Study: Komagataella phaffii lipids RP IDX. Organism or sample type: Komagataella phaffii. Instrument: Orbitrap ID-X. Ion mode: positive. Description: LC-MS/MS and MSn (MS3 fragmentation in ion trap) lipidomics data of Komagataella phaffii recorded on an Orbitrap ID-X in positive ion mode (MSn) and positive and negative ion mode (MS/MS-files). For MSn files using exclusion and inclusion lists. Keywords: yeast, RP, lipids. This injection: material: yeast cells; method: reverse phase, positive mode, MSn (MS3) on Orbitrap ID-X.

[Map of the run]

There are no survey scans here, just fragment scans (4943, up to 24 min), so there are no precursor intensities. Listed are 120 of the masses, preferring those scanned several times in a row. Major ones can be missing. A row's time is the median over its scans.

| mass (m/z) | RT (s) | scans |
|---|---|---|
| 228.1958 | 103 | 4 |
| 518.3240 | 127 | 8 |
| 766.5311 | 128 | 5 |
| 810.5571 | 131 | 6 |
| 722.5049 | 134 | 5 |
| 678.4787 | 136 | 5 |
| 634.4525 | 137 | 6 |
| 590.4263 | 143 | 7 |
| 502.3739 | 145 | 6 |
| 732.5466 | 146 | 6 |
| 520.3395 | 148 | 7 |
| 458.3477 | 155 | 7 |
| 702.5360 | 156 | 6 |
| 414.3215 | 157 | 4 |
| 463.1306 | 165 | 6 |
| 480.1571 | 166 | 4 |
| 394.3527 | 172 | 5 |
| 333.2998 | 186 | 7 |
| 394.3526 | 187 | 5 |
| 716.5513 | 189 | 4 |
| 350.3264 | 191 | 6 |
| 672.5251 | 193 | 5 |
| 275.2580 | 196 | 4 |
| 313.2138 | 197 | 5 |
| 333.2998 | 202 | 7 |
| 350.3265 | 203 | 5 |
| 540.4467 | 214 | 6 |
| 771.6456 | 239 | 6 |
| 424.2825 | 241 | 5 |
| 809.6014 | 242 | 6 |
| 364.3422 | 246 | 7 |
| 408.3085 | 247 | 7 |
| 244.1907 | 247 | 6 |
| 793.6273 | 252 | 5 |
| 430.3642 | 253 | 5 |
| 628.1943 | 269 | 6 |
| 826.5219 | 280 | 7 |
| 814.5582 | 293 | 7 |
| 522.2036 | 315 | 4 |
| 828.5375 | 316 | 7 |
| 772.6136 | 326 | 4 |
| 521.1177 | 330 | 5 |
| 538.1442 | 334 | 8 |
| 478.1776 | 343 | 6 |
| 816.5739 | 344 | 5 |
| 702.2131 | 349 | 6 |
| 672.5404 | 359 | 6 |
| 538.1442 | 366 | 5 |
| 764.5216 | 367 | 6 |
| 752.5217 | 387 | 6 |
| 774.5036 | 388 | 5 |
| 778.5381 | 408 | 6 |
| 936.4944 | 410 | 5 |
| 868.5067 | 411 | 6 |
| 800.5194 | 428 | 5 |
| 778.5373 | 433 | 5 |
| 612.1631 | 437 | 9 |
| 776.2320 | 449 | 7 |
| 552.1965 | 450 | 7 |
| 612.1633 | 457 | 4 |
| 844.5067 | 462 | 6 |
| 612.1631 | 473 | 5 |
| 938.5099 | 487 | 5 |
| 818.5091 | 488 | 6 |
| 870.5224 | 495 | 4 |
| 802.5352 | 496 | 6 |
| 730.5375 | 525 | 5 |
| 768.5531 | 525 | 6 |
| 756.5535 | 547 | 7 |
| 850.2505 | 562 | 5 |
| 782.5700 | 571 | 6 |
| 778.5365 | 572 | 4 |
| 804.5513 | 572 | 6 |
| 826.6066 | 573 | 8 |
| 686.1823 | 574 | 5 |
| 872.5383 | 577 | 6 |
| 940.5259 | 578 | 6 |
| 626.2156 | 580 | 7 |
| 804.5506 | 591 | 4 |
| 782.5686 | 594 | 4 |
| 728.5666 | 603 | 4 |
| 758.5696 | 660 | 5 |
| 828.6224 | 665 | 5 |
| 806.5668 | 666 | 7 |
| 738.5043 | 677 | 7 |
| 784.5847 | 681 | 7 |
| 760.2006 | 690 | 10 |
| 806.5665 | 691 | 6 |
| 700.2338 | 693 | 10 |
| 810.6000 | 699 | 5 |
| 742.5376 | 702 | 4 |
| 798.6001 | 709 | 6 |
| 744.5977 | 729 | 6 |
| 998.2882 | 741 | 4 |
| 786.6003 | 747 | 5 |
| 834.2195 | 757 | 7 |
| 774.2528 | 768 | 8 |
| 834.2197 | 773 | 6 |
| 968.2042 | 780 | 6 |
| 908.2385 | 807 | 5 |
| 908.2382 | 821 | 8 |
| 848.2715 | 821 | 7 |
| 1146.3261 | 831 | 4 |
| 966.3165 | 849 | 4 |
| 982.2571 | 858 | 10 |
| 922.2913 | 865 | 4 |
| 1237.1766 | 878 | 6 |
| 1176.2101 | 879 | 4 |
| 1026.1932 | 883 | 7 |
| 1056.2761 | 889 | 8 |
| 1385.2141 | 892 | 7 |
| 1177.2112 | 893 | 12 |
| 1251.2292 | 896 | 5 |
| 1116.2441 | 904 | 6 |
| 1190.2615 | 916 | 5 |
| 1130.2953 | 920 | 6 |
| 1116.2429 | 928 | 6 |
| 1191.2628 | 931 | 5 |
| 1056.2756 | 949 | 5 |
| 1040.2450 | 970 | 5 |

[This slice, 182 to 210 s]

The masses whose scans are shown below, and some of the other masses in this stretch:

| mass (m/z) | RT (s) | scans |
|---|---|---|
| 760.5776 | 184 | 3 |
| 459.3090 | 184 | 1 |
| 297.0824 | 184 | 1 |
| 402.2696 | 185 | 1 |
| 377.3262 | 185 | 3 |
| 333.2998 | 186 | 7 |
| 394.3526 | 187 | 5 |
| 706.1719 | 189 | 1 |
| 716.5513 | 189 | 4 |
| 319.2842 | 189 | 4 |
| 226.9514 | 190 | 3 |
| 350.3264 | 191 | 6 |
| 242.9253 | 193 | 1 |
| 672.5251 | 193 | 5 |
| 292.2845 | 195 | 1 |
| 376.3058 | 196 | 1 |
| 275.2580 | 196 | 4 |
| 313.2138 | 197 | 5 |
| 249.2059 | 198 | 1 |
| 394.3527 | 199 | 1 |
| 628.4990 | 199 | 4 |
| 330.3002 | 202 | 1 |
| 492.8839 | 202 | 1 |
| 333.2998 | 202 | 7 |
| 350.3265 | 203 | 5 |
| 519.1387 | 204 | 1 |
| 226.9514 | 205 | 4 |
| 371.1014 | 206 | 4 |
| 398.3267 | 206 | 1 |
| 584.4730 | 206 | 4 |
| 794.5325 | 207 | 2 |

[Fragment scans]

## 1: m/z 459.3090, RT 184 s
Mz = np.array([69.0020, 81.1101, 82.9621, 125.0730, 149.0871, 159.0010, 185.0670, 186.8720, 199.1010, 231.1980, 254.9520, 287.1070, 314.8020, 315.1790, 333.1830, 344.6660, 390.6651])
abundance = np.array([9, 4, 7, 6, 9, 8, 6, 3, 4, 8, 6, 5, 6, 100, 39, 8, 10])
Tentative composition C23H48KO6+. Another ion of the same compound would help confirm this.

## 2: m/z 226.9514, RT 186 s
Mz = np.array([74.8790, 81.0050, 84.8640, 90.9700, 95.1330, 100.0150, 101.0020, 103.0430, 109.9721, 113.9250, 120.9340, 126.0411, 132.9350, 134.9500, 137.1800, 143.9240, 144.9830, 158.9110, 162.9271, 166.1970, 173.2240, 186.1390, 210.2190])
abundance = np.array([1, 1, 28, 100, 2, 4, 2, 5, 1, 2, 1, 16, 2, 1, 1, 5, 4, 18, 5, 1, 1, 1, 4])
Reads as salt cluster ion.

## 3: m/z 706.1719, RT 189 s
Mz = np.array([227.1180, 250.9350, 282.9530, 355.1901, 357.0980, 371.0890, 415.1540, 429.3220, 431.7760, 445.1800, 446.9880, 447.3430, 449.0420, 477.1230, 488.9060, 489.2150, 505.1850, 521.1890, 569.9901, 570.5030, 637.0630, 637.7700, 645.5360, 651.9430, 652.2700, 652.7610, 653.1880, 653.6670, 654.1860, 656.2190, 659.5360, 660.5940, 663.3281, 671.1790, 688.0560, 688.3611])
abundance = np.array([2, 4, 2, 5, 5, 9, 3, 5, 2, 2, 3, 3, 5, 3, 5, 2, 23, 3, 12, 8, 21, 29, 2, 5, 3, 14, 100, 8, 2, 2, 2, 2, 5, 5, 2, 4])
Unknown.

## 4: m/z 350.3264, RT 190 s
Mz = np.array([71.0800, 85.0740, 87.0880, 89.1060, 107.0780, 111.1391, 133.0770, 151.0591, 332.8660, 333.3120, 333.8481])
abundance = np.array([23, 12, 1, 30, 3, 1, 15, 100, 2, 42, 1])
Ion formula C19H44NO4+; adduct and structure open. This scan alone may not settle the call. Much of the strong signal is not assigned to this ion.

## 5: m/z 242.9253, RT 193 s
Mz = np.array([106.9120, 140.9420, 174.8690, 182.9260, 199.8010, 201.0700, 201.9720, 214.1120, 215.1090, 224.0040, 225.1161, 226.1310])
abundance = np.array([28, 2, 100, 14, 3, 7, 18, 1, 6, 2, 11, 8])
Reads as inorganic or metal-containing ion.

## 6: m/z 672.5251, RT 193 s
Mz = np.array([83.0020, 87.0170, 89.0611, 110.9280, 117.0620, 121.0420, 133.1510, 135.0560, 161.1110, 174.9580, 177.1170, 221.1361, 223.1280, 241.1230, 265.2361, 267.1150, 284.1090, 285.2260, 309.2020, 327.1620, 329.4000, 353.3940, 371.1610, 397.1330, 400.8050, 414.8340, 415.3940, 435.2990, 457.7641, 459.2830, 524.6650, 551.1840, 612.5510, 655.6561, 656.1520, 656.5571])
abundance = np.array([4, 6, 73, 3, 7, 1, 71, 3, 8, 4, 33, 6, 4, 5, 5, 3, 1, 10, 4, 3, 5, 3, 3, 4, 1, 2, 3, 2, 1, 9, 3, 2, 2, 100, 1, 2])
Tentative composition C34H74NO11+.

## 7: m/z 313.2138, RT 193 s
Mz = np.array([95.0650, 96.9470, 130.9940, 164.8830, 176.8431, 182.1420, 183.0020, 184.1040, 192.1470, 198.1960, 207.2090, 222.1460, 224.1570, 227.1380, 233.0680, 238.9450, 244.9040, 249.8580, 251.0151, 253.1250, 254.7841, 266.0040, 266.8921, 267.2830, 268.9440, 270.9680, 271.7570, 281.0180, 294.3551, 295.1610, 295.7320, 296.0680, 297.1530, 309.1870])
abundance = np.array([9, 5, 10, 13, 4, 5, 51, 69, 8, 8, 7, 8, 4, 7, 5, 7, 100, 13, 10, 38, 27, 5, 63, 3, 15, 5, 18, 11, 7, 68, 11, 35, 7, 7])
Ion formula C16H34KO3+; adduct and structure open. Another ion of the same compound would help confirm this. Much of the strong signal is not assigned to this ion.

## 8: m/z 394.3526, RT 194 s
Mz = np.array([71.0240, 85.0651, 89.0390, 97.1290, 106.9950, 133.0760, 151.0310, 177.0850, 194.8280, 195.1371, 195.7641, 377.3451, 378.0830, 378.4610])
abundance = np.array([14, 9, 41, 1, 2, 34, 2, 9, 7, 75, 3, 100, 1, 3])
Ion formula C21H48NO5+; adduct and structure open. This scan alone may not settle the call. Much of the strong signal is not assigned to this ion.

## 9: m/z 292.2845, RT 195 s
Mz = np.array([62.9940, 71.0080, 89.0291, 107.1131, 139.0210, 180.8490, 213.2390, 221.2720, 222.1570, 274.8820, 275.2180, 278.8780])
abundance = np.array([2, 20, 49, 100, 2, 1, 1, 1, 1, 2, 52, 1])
Ion formula C16H38NO3+; adduct and structure open. This scan alone may not settle the call. Much of the strong signal is not assigned to this ion.

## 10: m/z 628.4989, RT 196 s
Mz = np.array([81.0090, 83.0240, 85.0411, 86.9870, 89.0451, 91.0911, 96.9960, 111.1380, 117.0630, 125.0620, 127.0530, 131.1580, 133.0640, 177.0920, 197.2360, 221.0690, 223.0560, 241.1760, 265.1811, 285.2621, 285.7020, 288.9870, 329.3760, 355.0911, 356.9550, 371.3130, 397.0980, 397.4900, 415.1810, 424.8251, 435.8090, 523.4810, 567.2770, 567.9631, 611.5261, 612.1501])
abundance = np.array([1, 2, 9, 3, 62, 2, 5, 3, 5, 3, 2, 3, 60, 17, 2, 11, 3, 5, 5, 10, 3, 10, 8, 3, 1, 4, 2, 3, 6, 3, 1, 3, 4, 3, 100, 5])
Ion formula C32H70NO10+; adduct and structure open. This scan alone may not settle the call.

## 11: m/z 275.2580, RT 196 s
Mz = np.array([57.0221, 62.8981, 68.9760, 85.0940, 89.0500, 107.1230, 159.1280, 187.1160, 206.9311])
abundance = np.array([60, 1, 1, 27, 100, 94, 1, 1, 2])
Ion formula C16H35O3+; adduct and structure open. This scan alone may not settle the call. Much of the strong signal is not assigned to this ion.

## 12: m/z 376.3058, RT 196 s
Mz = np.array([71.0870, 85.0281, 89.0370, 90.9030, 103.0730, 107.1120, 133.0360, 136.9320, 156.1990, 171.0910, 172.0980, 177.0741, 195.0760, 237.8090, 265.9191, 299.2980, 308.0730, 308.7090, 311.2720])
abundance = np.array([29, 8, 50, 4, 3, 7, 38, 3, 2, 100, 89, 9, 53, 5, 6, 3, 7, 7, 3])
Fragments with one fitting formula: 171.0910 C11H11N2+, 85.0281 C4H5O2+.

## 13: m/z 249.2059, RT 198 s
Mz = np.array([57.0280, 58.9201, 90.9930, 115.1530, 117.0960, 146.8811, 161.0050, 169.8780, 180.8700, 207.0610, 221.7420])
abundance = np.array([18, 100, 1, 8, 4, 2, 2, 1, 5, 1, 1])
Ion formula C13H29O4+; adduct and structure open. This scan alone may not settle the call. Much of the strong signal is not assigned to this ion.

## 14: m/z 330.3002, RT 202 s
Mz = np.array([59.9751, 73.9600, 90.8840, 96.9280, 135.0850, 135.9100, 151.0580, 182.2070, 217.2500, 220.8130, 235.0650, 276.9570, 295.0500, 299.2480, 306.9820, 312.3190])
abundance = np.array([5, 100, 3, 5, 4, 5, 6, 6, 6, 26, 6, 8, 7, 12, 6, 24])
Tentative composition C19H40NO3+. This scan alone may not settle the call. Much of the strong signal is not assigned to this ion.

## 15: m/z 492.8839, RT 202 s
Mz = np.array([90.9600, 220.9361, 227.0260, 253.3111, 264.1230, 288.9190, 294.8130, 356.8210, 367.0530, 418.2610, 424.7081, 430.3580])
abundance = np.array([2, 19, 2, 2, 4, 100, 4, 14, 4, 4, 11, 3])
Reads as inorganic or metal-containing ion.

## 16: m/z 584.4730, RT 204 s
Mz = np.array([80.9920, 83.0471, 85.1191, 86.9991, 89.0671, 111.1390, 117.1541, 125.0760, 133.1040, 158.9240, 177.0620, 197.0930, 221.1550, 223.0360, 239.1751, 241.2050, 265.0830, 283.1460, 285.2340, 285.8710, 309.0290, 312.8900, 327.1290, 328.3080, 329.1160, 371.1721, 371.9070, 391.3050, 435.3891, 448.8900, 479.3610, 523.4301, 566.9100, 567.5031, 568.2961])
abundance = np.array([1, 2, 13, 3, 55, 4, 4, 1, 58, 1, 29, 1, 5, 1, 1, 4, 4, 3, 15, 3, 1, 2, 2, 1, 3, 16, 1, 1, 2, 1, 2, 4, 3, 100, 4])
Ion formula C30H66NO9+; adduct and structure open. This scan alone may not settle the call. Much of the strong signal is not assigned to this ion.

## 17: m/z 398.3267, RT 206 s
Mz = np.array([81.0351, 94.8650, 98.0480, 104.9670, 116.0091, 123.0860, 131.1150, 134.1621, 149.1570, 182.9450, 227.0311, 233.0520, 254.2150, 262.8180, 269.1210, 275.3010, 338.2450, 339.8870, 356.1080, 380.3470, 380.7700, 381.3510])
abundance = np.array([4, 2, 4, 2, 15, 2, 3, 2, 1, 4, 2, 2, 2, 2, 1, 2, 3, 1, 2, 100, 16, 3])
Tentative composition C23H44NO4+. Another ion of the same compound would help confirm this. Much of the strong signal is not assigned to this ion.

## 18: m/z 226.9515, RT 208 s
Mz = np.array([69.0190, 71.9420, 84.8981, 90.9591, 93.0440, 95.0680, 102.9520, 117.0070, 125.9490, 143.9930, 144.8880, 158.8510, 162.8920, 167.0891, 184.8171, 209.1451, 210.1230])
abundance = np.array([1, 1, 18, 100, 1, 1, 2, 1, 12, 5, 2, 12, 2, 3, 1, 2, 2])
Reads as salt cluster ion.

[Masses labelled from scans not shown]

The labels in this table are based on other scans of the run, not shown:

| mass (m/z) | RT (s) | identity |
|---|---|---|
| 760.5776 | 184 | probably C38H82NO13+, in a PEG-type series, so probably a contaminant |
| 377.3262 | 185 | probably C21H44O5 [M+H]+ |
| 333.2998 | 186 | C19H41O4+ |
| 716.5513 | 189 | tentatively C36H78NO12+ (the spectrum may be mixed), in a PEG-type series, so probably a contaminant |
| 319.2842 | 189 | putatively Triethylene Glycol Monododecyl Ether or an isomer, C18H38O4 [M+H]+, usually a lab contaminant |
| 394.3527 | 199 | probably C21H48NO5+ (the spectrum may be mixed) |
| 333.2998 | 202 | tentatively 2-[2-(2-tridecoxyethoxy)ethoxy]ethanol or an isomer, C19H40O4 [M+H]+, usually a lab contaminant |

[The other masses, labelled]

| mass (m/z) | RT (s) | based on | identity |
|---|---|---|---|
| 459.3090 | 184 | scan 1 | tentatively C23H48KO6+ |
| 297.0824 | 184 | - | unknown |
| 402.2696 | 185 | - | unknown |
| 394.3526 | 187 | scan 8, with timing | probably [M+NH4]+ of the molecule that gives 377.3262 (C21H44O5) |
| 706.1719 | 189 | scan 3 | unknown |
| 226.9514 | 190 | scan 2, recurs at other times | probably a salt cluster ion (perhaps background, or a peak's tail) |
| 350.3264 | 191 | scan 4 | probably C19H44NO4+ (the spectrum may be mixed) |
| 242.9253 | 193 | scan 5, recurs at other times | probably an inorganic or metal-containing ion (perhaps background, or a peak's tail) |
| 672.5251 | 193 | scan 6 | tentatively C34H74NO11+, in a PEG-type series, so probably a contaminant |
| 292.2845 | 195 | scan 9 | probably C16H38NO3+ (the spectrum may be mixed) |
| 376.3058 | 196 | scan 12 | unknown |
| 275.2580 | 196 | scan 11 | probably C16H35O3+ (the spectrum may be mixed) |
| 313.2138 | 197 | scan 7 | probably C16H34KO3+ (the spectrum may be mixed) |
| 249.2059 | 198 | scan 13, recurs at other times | probably C13H29O4+ (the spectrum may be mixed) (perhaps background, or a peak's tail) |
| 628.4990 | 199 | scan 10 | probably C32H70NO10+, in a PEG-type series, so probably a contaminant |
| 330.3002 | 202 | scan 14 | tentatively C19H40NO3+ (the spectrum may be mixed) |
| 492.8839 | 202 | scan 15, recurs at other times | probably an inorganic or metal-containing ion (perhaps background, or a peak's tail) |
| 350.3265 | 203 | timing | probably [M+NH4]+ of the molecule that gives 333.2998 (tentatively 2-[2-(2-tridecoxyethoxy)ethoxy]ethanol or an isomer), usually a lab contaminant |
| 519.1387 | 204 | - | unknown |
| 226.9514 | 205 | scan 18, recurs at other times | probably a salt cluster ion (perhaps background, or a peak's tail) |
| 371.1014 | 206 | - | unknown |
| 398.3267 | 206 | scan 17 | tentatively C23H44NO4+ (the spectrum may be mixed) |
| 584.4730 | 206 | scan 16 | probably C30H66NO9+ (the spectrum may be mixed), in a PEG-type series, so probably a contaminant |
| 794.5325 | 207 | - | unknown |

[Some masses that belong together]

- At 185 s, 2 masses probably come from one molecule, C21H44O5: 377.3262 [M+H]+ and 394.3526 [M+NH4]+.
- At 202 s, 2 masses probably come from one molecule, tentatively 2-[2-(2-tridecoxyethoxy)ethoxy]ethanol or an isomer (C19H40O4), usually a lab contaminant: 333.2998 [M+H]+ and 350.3265 [M+NH4]+.